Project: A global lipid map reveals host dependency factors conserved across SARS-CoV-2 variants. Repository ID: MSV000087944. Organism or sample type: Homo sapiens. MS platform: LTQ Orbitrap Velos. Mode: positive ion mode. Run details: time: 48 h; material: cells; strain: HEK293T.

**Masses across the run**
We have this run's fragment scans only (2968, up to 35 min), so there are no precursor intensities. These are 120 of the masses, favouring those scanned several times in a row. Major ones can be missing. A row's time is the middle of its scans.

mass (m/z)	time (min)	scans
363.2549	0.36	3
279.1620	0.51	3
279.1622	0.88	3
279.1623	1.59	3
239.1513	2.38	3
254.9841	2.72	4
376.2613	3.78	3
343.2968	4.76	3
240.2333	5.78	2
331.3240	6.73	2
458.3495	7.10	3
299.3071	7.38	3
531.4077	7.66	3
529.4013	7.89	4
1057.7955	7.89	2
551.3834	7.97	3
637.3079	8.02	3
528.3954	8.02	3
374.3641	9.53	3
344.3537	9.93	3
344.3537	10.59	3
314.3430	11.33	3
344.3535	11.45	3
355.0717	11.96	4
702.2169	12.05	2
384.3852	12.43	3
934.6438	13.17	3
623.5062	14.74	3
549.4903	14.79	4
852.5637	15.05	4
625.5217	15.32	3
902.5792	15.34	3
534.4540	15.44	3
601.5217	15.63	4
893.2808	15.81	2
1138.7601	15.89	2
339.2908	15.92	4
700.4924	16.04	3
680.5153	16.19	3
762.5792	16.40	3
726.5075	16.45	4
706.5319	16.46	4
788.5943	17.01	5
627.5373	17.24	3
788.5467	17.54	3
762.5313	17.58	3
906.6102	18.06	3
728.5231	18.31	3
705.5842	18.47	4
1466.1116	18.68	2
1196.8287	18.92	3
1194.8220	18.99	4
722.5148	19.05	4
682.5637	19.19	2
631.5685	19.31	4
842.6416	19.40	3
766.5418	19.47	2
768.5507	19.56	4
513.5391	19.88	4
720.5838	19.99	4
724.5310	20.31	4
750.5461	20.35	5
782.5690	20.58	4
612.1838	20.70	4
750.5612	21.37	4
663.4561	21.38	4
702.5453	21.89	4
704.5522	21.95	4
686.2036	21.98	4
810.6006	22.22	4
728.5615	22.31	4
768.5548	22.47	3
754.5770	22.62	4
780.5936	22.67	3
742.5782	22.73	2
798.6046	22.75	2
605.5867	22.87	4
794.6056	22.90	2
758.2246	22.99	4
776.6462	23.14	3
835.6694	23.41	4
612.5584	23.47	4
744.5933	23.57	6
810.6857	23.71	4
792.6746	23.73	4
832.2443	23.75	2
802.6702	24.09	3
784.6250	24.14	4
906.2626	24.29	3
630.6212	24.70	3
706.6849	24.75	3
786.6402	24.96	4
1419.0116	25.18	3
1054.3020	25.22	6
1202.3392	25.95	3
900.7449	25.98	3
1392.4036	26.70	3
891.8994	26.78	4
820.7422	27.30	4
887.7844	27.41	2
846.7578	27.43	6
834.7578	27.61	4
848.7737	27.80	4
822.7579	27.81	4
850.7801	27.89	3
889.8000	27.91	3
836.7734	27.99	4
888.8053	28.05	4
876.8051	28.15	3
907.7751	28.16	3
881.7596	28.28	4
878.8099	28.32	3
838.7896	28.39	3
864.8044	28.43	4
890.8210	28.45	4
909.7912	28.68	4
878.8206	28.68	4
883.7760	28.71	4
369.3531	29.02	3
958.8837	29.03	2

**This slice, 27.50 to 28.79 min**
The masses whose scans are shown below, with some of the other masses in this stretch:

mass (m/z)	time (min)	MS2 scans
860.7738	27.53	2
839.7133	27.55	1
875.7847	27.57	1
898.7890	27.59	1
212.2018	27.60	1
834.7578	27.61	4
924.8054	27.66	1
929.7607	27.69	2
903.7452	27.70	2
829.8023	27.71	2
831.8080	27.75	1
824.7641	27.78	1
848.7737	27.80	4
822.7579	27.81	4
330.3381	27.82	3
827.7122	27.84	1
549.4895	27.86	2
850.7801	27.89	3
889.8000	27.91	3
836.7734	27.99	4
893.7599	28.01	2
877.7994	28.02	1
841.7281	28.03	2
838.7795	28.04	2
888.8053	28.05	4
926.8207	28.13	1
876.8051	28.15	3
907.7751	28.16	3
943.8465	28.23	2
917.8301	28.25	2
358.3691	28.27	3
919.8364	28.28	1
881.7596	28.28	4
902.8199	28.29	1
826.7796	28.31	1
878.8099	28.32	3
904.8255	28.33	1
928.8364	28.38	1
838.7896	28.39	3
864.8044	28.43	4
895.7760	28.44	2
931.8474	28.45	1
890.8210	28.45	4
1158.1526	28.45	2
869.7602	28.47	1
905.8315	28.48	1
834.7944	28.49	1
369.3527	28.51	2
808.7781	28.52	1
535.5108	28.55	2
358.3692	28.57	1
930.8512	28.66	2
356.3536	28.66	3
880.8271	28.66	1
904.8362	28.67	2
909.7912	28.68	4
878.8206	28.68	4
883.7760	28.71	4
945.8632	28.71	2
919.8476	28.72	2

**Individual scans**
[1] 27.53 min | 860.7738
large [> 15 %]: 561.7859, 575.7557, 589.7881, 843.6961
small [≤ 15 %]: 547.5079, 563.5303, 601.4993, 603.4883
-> Best ion formula, uncertain: C54H102NO6+. A better scan would help confirm this. Much of the strong signal is not assigned to this ion.

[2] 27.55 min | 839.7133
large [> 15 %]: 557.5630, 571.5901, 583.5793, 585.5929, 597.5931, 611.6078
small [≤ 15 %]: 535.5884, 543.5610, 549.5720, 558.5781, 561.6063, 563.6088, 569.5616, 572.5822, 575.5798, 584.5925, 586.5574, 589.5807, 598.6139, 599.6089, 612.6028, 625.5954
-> Best ion formula, uncertain: C52H96NaO6+. Another ion of the same compound would help confirm this.

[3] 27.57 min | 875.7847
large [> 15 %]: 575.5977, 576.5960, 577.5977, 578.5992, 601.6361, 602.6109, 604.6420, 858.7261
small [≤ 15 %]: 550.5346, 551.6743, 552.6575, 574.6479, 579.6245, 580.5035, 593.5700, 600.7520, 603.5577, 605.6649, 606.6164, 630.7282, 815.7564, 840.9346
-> Best ion formula, uncertain: C54H103N2O6+. A better scan would help confirm this.

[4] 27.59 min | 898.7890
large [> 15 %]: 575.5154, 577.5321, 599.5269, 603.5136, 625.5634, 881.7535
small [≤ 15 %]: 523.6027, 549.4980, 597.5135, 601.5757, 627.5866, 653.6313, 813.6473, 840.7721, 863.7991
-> Ion formula C57H104NO6+; adduct and structure open.

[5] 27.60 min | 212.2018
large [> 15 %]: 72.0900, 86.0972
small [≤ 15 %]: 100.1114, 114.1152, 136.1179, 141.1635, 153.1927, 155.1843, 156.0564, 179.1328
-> Ion formula C13H26NO+; adduct and structure open. A better scan would help confirm this. Much of the strong signal is not assigned to this ion.

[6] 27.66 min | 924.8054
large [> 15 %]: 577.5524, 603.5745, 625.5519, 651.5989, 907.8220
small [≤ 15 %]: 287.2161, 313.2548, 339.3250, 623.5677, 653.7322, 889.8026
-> Best ion formula, uncertain: C59H106NO6+.

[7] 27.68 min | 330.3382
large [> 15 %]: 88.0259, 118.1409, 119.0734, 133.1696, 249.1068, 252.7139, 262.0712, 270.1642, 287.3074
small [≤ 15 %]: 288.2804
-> Best ion formula, uncertain: C20H44NO2+. Much of the strong signal is not assigned to this ion.

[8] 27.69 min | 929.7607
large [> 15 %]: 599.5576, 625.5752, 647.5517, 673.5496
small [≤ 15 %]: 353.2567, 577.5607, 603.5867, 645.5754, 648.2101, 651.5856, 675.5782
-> Ion formula C59H102NaO6+; adduct and structure open. A better scan would help confirm this.

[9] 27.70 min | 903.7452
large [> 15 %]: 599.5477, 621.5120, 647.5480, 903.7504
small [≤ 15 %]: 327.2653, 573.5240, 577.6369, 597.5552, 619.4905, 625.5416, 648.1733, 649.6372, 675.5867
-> Ion formula C57H100NaO6+; adduct and structure open. A better scan would help confirm this.

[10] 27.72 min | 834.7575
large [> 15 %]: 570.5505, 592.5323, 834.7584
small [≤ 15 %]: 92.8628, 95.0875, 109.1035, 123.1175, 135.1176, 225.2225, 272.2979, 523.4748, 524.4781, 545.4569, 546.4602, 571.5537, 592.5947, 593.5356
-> Best ion formula, uncertain: C52H100NO6+. A better scan would help confirm this.

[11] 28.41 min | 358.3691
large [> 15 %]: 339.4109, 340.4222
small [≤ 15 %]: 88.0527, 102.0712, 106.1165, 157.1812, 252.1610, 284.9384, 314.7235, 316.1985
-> Best ion formula, uncertain: C22H48NO2+. A better scan would help confirm this. Much of the strong signal is not assigned to this ion.

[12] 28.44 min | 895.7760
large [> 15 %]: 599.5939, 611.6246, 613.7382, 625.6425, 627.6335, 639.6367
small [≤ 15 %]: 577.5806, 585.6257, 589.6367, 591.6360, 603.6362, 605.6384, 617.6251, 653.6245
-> Ion formula C56H104NaO6+; adduct and structure open. A better scan would help confirm this.

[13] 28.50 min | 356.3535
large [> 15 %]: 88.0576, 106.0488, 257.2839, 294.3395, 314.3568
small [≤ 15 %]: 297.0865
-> Ion formula C22H46NO2+; adduct and structure open.

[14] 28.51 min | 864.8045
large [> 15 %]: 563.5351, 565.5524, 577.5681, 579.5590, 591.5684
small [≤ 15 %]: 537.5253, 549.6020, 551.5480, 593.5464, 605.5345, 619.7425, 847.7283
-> Best ion formula, uncertain: C54H106NO6+.

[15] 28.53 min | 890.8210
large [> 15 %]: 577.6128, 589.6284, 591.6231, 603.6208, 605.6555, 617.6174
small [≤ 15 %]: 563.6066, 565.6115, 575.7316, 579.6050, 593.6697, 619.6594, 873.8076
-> Best ion formula, uncertain: C56H108NO6+.

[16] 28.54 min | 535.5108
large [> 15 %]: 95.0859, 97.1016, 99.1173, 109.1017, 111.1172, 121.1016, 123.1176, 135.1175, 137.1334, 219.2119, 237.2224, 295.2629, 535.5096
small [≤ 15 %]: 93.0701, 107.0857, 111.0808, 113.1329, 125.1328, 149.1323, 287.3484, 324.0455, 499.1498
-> Best ion formula, uncertain: C35H67O3+. Estimated probability 0.58.
Peak assignments: 535.5096 C35H67O3+ (precursor); 237.2224 C16H29O+; 219.2119 C16H27+; 149.1323 C11H17+; 137.1334 C10H17+; 135.1175 C10H15+; 125.1328 C9H17+; 123.1176 C9H15+; 121.1016 C9H13+; 113.1329 C8H17+; 111.1172 C8H15+; 111.0808 C7H11O+; 109.1017 C8H13+; 107.0857 C8H11+; 99.1173 C7H15+; 97.1016 C7H13+; 95.0859 C7H11+; 93.0701 C7H9+

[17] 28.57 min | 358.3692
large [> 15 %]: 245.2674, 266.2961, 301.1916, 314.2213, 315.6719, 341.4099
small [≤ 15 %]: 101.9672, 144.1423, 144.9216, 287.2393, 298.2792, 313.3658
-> Best ion formula, uncertain: C22H48NO2+. Much of the strong signal is not assigned to this ion.

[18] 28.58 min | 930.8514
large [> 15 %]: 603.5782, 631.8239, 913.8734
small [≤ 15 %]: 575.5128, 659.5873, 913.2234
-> Best ion formula, uncertain: C59H112NO6+.

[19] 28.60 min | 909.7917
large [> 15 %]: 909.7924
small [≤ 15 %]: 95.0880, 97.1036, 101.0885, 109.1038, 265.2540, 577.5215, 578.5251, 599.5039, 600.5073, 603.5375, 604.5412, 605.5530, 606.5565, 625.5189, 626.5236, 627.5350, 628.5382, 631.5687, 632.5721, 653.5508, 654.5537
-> C57H106NaO6+; most likely C57H106O6 as [M+Na]+. No structure assigned. Estimated probability 0.95. Class: Glycerolipids.
Peak assignments: 909.7924 C57H106NaO6+ (precursor); 653.5508 C41H74NaO4+; 631.5687 C41H75O4+; 627.5350 C39H72NaO4+; 625.5189 C39H70NaO4+; 605.5530 C39H73O4+; 603.5375 C39H71O4+; 577.5215 C37H69O4+; 265.2540 C18H33O+

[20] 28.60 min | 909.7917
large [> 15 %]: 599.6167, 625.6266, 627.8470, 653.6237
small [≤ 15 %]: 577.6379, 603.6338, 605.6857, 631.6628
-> Ion formula C57H106NaO6+; adduct and structure open. A better scan would help confirm this.

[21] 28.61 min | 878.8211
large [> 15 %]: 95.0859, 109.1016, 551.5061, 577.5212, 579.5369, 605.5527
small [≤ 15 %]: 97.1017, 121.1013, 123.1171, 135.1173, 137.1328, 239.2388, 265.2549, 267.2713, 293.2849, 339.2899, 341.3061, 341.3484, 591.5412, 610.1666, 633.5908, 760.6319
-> Lipid: TG 52:1 (C55H104O6, [M+NH4]+). Sum composition; the individual chains are not resolved.
Peak assignments: 605.5527 C39H73O4+; 579.5369 C37H71O4+; 577.5212 C37H69O4+; 551.5061 C35H67O4+; 239.2388 C16H31O+; 137.1328 C10H17+; 135.1173 C10H15+; 123.1171 C9H15+; 121.1013 C9H13+; 109.1016 C8H13+; 97.1017 C7H13+; 95.0859 C7H11+

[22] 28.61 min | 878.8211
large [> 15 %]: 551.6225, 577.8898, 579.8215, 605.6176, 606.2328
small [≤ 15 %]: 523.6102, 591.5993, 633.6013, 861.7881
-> Best ion formula, uncertain: C55H108NO6+.

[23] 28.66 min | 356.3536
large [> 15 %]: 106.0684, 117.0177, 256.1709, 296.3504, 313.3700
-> Ion formula C22H46NO2+; adduct and structure open. Much of the strong signal is not assigned to this ion.

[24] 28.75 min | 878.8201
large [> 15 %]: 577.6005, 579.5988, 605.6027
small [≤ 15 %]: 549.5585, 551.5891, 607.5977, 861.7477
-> Best ion formula, uncertain: C55H108NO6+. A better scan would help confirm this.

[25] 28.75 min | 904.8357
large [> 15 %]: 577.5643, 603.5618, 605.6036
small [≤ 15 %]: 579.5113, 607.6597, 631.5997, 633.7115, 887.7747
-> Elutes with scan 19, and together they fit one molecule, C57H106O6, as [M+Na]+ there and [M+NH4]+ here. That would make the ion C57H110NO6+.

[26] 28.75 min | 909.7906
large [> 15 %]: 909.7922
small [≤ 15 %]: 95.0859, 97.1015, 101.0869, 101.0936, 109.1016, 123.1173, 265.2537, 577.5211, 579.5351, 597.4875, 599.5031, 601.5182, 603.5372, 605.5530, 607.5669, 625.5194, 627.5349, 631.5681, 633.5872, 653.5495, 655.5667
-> C57H106NaO6+; most likely C57H106O6 as [M+Na]+. No structure assigned. Estimated probability 0.97.
Peak assignments: 909.7922 C57H106NaO6+ (precursor); 653.5495 C41H74NaO4+; 627.5349 C39H72NaO4+; 625.5194 C39H70NaO4+; 605.5530 C39H73O4+; 603.5372 C39H71O4+; 601.5182 C37H70NaO4+; 599.5031 C37H68NaO4+; 597.4875 C37H66NaO4+; 579.5351 C35H72NaO4+; 265.2537 C18H33O+; 123.1173 C9H15+; 109.1016 C8H13+; 97.1015 C7H13+; 95.0859 C7H11+

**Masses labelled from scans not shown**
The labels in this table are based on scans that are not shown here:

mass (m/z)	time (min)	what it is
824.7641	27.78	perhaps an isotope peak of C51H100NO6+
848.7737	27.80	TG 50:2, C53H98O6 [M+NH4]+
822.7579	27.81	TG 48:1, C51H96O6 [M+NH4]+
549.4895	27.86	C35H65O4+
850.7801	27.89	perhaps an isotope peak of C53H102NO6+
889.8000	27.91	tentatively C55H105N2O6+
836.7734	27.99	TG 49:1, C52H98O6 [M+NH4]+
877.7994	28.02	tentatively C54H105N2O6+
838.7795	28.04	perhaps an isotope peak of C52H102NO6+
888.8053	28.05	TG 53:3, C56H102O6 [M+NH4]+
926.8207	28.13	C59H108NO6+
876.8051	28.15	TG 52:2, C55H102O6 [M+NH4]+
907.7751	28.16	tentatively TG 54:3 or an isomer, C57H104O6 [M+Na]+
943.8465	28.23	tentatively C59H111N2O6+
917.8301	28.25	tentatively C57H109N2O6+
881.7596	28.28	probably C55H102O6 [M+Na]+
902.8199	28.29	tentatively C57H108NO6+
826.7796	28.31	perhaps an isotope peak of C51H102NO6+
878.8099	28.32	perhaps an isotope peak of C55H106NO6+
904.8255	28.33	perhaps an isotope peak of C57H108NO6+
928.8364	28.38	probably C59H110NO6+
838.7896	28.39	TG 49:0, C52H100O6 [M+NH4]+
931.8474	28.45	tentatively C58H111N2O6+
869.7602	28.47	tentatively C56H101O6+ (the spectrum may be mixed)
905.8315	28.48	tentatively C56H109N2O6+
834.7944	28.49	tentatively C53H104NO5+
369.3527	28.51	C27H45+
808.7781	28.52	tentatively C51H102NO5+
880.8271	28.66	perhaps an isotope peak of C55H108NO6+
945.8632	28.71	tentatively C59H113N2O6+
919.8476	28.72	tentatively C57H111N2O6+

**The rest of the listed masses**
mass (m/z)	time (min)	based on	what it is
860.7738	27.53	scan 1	tentatively C54H102NO6+ (the spectrum may be mixed)
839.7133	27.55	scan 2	tentatively C52H96NaO6+
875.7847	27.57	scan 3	tentatively C54H103N2O6+
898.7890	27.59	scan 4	probably C57H104NO6+
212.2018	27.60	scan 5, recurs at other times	probably C13H26NO+ (the spectrum may be mixed) (perhaps background, or a peak's tail)
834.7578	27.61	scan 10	tentatively C52H100NO6+
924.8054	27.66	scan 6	tentatively C59H106NO6+
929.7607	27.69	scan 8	probably C59H102NaO6+
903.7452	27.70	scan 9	probably C57H100NaO6+
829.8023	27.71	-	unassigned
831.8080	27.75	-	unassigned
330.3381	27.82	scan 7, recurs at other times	tentatively C20H44NO2+ (the spectrum may be mixed) (perhaps background, or a peak's tail)
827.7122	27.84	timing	probably [M+Na]+ of the molecule that gives 822.7579 (TG 48:1)
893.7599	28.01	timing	probably [M+Na]+ of the molecule that gives 888.8053 (TG 53:3)
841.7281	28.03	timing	probably [M+Na]+ of the molecule that gives 836.7734 (TG 49:1)
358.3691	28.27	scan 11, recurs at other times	tentatively C22H48NO2+ (the spectrum may be mixed) (perhaps background, or a peak's tail)
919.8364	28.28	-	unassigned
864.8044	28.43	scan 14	tentatively C54H106NO6+
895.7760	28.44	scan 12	probably C56H104NaO6+
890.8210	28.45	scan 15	tentatively C56H108NO6+
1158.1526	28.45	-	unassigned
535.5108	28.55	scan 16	tentatively C35H67O3+
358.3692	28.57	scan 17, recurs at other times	tentatively C22H48NO2+ (the spectrum may be mixed) (perhaps background, or a peak's tail)
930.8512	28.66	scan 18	tentatively C59H112NO6+
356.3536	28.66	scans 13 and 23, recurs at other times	probably C22H46NO2+ (perhaps background, or a peak's tail)
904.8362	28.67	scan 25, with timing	probably [M+NH4]+ of the molecule that gives 909.7912 (C57H106O6)
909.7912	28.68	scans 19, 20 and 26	probably C57H106O6 [M+Na]+
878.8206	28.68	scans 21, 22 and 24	TG 52:1, C55H104O6 [M+NH4]+
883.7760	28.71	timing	probably [M+Na]+ of the molecule that gives 878.8206 (TG 52:1)

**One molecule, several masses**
- At 27.81 min, 2 masses probably come from one molecule, TG 48:1 (C51H96O6): 822.7579 [M+NH4]+ and 827.7122 [M+Na]+.
- At 27.99 min, 2 masses probably come from one molecule, TG 49:1 (C52H98O6): 836.7734 [M+NH4]+ and 841.7281 [M+Na]+.
- At 28.05 min, 2 masses probably come from one molecule, TG 53:3 (C56H102O6): 888.8053 [M+NH4]+ and 893.7599 [M+Na]+.
- At 28.68 min, 2 masses probably come from one molecule, C57H106O6: 909.7912 [M+Na]+ and 904.8362 [M+NH4]+.
- At 28.68 min, 2 masses probably come from one molecule, TG 52:1 (C55H104O6): 878.8206 [M+NH4]+ and 883.7760 [M+Na]+.